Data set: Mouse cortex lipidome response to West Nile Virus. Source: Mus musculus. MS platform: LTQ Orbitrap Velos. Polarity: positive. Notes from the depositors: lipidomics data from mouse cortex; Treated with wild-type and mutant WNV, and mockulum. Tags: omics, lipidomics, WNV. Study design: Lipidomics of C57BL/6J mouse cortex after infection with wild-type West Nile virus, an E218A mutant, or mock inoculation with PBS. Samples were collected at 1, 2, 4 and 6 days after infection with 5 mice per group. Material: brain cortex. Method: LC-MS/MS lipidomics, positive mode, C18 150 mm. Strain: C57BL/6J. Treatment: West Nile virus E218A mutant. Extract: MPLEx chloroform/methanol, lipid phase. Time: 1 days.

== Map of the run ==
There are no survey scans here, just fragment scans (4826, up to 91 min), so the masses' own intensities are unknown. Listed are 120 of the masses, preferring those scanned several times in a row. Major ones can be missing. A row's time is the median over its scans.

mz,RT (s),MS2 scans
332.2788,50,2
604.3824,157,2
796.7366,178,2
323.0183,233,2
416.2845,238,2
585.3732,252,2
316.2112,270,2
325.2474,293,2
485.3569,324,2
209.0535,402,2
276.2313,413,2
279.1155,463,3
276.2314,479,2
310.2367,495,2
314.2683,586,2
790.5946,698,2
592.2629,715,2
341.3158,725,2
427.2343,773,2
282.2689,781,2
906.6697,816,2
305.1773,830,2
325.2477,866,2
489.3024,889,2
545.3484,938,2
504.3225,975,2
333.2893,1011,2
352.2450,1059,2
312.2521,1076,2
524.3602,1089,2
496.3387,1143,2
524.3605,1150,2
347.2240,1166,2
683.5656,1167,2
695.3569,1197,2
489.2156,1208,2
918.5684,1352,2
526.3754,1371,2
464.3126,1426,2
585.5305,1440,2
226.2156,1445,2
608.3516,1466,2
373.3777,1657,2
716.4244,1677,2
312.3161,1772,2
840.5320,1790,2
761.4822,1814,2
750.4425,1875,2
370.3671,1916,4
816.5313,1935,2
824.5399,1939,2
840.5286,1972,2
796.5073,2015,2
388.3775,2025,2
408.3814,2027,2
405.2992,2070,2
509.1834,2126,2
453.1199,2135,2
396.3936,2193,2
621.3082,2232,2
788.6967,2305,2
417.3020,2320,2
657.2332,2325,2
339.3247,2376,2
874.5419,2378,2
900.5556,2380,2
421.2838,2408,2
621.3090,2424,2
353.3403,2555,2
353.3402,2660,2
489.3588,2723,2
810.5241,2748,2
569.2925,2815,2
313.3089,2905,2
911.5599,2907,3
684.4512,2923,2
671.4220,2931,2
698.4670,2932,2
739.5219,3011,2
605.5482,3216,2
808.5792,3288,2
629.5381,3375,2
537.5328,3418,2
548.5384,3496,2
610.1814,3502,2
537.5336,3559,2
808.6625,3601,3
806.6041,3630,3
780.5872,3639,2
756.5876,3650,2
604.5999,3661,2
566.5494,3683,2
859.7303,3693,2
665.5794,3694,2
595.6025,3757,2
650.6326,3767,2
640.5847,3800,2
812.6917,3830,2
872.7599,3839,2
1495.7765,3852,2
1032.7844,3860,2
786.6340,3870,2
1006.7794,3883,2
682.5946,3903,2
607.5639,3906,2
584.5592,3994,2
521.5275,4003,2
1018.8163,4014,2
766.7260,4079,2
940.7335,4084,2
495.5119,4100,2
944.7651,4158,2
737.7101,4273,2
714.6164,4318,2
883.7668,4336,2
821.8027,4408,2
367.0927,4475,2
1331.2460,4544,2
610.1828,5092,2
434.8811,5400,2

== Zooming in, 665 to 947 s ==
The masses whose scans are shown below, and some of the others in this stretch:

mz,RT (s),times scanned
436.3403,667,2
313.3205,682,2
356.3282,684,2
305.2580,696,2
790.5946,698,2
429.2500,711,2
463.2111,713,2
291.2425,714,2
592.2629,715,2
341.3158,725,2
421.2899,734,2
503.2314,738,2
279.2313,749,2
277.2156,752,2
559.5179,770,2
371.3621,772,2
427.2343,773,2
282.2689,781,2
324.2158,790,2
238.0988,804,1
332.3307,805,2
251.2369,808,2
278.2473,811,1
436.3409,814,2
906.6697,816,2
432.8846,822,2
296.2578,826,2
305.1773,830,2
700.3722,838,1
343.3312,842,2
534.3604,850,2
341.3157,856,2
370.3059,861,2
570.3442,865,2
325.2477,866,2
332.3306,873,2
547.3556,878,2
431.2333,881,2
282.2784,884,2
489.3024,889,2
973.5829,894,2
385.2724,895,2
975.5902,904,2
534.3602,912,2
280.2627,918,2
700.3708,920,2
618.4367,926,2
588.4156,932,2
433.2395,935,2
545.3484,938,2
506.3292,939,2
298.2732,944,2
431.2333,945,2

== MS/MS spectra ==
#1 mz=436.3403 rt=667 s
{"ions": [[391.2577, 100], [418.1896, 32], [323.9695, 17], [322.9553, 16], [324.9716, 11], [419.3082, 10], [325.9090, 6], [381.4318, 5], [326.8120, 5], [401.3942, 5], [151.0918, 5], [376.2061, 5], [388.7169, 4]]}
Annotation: Best ion formula, uncertain: C26H46NO4+. Much of the strong signal is not assigned to this ion.

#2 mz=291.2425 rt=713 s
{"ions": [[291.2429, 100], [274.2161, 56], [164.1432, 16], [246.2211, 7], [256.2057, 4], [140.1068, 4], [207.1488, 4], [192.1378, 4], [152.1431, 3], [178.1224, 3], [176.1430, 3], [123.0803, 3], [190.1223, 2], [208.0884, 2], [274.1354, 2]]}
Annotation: The ion is C18H31N2O+.
Annotated peaks:
291.2429 precursor
274.2161 C18H28NO+ (loss of NH3)
256.2057 C18H26N+ (loss of H2O + NH3)
246.2211 C17H28N+ (loss of CH3NO)
207.1488 C12H19N2O+ (loss of C6H12)
192.1378 C12H18NO+ (loss of C6H13N)
178.1224 C11H16NO+
176.1430 C12H18N+
164.1432 C11H18N+
152.1431 C10H18N+
140.1068 C8H14NO+
123.0803 C8H11O+

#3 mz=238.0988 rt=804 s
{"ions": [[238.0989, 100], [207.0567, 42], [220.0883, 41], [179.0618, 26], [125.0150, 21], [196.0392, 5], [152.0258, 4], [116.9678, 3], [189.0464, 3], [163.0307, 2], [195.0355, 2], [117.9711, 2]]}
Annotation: Putatively Ketamine (C13H16ClNO, [M+H]+): CNC1(c2ccccc2Cl)CCCCC1=O. Belongs to Benzenoids / Benzene and substituted derivatives.
Annotated peaks:
238.0989 precursor
220.0883 C13H15ClN+ (loss of H2O)
207.0567 C12H12ClO+ (loss of CH5N)
189.0464 C12H10Cl+
179.0618 C11H12Cl+ (loss of C2H5NO)
163.0307 C10H8Cl+ (loss of C3H9NO)
152.0258 C8H7ClN+ (loss of C5H10O)
125.0150 C7H6Cl+ chlorobenzyl

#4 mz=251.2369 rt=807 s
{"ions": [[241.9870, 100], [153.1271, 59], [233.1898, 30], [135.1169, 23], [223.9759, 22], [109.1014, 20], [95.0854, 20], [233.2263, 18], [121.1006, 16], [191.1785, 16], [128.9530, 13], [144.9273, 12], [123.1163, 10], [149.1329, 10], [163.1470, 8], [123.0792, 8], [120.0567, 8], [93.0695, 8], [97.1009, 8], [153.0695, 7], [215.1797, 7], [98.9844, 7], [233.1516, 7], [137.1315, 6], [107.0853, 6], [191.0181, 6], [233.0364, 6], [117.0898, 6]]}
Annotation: The ion is C17H31O+.

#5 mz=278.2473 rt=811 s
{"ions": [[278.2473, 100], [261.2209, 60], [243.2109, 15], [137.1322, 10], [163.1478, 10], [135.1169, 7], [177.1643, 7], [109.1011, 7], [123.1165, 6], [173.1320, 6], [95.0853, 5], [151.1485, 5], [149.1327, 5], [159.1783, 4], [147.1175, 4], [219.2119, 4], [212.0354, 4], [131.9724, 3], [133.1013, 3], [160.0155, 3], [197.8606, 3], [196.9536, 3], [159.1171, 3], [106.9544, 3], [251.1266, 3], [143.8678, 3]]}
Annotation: The ion is C18H32NO+.
Annotated peaks:
278.2473 precursor
261.2209 C18H29O+ (loss of NH3)
243.2109 C18H27+ (loss of H2O + NH3)
177.1643 C13H21+
163.1478 C12H19+
151.1485 C11H19+
149.1327 C11H17+
147.1175 C11H15+
137.1322 C10H17+
135.1169 C10H15+
133.1013 C10H13+
123.1165 C9H15+
109.1011 C8H13+
95.0853 C7H11+

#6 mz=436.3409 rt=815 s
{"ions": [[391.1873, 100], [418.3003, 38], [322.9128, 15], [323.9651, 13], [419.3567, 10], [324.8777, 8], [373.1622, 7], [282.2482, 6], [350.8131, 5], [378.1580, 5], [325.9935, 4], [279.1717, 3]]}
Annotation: Best ion formula, uncertain: C26H46NO4+. Much of the strong signal is not assigned to this ion.

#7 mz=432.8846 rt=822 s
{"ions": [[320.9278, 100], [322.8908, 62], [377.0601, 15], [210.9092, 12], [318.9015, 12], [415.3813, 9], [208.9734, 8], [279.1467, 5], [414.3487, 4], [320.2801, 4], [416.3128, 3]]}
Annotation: Reads as inorganic or metal-containing ion. This scan alone may not settle the call.

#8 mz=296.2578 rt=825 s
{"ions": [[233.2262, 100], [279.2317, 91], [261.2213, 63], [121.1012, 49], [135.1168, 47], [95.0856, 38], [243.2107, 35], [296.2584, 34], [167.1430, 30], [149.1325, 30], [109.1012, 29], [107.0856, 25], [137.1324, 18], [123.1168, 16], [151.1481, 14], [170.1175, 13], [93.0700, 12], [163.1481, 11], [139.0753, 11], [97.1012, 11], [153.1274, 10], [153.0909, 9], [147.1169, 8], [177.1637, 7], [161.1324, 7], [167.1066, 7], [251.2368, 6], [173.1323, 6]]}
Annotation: The ion is C18H34NO2+.
Annotated peaks:
296.2584 precursor
279.2317 C18H31O2+ (loss of NH3)
261.2213 C18H29O+ (loss of H2O + NH3)
251.2368 C17H31O+ (loss of CH3NO)
243.2107 C18H27+ (loss of 2 H2O + NH3)
233.2262 C17H29+ (loss of CH5NO2)
177.1637 C13H21+
170.1175 C9H16NO2+
167.1430 C11H19O+
167.1066 C10H15O2+
163.1481 C12H19+
161.1324 C12H17+
153.1274 C10H17O+
153.0909 C9H13O2+
151.1481 C11H19+
149.1325 C11H17+
147.1169 C11H15+
139.0753 C8H11O2+
137.1324 C10H17+
135.1168 C10H15+
123.1168 C9H15+
121.1012 C9H13+
109.1012 C8H13+
107.0856 C8H11+
97.1012 C7H13+
95.0856 C7H11+
93.0700 C7H9+

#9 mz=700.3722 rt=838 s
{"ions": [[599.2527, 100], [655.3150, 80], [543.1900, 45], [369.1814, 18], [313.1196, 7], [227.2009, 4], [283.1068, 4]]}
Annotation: Precursor loses C2H7N to 655.3150. Tentative formulas, best first: C44H50N3O5+, score 0.11.

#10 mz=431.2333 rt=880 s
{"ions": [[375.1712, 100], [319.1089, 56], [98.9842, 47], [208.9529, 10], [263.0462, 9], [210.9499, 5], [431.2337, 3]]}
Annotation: Precursor loses C4H8 to 375.1712. Tentative formulas, best first: C25H36O4P+, score 0.34.

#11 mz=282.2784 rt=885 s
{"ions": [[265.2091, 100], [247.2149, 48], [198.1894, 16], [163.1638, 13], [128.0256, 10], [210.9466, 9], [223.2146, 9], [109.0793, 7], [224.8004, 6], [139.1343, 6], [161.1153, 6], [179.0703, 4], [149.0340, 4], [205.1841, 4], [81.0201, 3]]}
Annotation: Best ion formula, uncertain: C18H36NO+. Much of the strong signal is not assigned to this ion.

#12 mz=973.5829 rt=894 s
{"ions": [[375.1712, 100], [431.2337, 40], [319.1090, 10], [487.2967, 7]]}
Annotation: Best ion formula, uncertain: C58H87O8P2+.
Annotated peaks:
375.1712 C21H28O4P+
319.1090 C17H20O4P+

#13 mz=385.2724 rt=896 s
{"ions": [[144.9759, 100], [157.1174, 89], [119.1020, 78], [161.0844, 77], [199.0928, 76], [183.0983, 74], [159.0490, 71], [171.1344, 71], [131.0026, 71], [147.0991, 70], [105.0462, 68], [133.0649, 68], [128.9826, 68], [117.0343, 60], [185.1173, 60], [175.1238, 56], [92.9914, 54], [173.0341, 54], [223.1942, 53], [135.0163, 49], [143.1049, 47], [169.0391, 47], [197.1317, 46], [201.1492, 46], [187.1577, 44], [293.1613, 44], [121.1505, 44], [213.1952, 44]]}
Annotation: The ion is C25H37O3+. This scan alone may not settle the call. Much of the strong signal is not assigned to this ion.

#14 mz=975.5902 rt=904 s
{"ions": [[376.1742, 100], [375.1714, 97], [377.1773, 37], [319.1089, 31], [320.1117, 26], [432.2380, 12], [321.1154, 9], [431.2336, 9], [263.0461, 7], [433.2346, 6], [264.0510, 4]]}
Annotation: Best ion formula, uncertain: C58H87O8P2+. The selected precursor is its M+2 isotope peak.

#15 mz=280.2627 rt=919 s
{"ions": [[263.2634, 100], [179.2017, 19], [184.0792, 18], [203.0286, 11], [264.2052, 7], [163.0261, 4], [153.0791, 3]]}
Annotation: Best ion formula, uncertain: C18H34NO+. Another ion of the same compound would help confirm this. Much of the strong signal is not assigned to this ion.

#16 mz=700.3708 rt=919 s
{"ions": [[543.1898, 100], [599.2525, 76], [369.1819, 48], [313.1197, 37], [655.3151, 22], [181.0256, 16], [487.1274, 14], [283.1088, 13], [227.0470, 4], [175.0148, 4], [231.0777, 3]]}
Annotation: Precursor loses C2H7N to 655.3151. Tentative formulas, best first: C29H59NNaO16+, score 0.10.

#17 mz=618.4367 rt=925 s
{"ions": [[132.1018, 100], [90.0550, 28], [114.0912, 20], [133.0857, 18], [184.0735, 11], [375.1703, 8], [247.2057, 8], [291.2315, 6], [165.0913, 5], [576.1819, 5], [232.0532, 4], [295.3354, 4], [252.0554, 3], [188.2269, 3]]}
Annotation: Fragments with one fitting formula: 165.0913 C10H13O2+, 133.0857 C6H13O3+, 132.1018 C6H14NO2+, 114.0912 C6H12NO+, 90.0550 C3H8NO2+. Commonly read as 133.0857 (polyethylene glycol unit), though other structures fit.

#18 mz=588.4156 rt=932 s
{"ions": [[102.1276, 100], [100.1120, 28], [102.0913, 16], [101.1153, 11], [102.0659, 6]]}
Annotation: Fragments with one fitting formula: 102.1276 C6H16N+, 102.0913 C5H12NO+, 102.0659 C3H8N3O+, 100.1120 C6H14N+.

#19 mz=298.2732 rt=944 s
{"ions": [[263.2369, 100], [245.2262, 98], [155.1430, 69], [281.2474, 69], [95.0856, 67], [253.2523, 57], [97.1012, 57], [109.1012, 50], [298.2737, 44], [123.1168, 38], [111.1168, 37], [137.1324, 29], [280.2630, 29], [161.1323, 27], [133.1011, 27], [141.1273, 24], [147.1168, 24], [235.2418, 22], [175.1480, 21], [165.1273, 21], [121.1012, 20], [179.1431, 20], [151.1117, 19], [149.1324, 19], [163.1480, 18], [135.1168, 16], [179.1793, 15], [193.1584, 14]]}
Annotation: The ion is C18H36NO2+. Likely class: Fatty Acyls.
Ranked candidates for C18H35NO2 [M+H]+:
CCCCCCCCCC(=O)CCCCCCCC(N)=O (in silico), p=0.13
10-oxooctadecanamide, CCCCCCCCC(=O)CCCCCCCCC(N)=O, p=0.03
something else, p=0.84
Annotated peaks:
298.2737 precursor
281.2474 C18H33O2+ (loss of NH3)
280.2630 C18H34NO+ (loss of H2O)
263.2369 C18H31O+ (loss of H2O + NH3)
253.2523 C17H33O+ (loss of CH3NO)
245.2262 C18H29+ (loss of 2 H2O + NH3)
235.2418 C17H31+ (loss of CH5NO2)
179.1793 C13H23+
163.1480 C12H19+
161.1323 C12H17+
155.1430 C10H19O+
151.1117 C10H15O+
149.1324 C11H17+
147.1168 C11H15+
141.1273 C9H17O+
137.1324 C10H17+
135.1168 C10H15+
133.1011 C10H13+
123.1168 C9H15+
121.1012 C9H13+
111.1168 C8H15+
109.1012 C8H13+
97.1012 C7H13+
95.0856 C7H11+

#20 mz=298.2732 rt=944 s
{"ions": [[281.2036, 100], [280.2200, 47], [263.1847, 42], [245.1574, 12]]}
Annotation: Best ion formula, uncertain: C18H36NO2+. This scan alone may not settle the call. Much of the strong signal is not assigned to this ion.

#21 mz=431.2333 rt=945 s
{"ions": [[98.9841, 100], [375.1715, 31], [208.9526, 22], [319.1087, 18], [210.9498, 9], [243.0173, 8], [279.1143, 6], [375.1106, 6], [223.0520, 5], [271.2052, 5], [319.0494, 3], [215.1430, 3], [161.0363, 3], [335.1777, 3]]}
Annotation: Precursor loses C4H8 to 375.1715. Tentative formulas, best first: C25H36O4P+, score 0.15.

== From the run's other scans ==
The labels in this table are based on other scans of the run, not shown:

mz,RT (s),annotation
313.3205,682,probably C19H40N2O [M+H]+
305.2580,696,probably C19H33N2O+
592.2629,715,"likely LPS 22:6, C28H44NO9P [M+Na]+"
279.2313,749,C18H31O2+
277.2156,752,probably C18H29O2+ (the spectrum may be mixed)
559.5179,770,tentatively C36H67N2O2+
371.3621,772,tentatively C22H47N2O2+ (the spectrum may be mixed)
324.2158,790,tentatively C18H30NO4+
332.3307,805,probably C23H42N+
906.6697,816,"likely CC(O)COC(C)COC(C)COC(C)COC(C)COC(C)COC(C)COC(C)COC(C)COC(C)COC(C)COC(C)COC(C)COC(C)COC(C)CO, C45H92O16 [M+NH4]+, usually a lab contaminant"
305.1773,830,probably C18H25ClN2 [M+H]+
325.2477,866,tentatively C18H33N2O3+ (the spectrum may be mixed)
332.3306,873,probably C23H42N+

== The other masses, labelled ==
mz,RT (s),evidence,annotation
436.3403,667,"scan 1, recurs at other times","tentatively C26H46NO4+ (the spectrum may be mixed) (perhaps background, or a peak's tail)"
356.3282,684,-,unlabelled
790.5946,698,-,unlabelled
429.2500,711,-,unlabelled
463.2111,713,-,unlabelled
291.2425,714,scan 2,C18H31N2O+
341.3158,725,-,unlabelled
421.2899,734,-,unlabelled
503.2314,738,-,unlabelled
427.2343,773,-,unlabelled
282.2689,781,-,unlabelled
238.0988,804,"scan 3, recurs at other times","putatively Ketamine, C13H16ClNO [M+H]+ (perhaps background, or a peak's tail)"
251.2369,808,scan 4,probably C17H31O+
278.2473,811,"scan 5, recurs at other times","C18H32NO+ (perhaps background, or a peak's tail)"
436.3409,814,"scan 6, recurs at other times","tentatively C26H46NO4+ (the spectrum may be mixed) (perhaps background, or a peak's tail)"
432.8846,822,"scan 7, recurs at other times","probably an inorganic or metal-containing ion (perhaps background, or a peak's tail)"
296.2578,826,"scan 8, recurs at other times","C18H34NO2+ (perhaps background, or a peak's tail)"
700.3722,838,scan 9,unlabelled
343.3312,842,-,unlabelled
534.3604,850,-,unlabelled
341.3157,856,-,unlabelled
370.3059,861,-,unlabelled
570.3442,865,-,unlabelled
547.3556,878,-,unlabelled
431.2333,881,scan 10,unlabelled
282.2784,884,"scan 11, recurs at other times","tentatively C18H36NO+ (the spectrum may be mixed) (perhaps background, or a peak's tail)"
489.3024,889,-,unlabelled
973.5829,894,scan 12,tentatively C58H87O8P2+
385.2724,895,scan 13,probably C25H37O3+ (the spectrum may be mixed)
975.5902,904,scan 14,perhaps an isotope peak of C58H87O8P2+
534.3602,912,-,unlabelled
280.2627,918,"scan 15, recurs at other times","tentatively C18H34NO+ (the spectrum may be mixed) (perhaps background, or a peak's tail)"
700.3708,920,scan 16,unlabelled
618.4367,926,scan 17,unlabelled
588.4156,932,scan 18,unlabelled
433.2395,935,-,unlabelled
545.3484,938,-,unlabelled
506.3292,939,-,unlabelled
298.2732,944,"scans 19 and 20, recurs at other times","C18H36NO2+ (perhaps background, or a peak's tail)"
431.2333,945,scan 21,unlabelled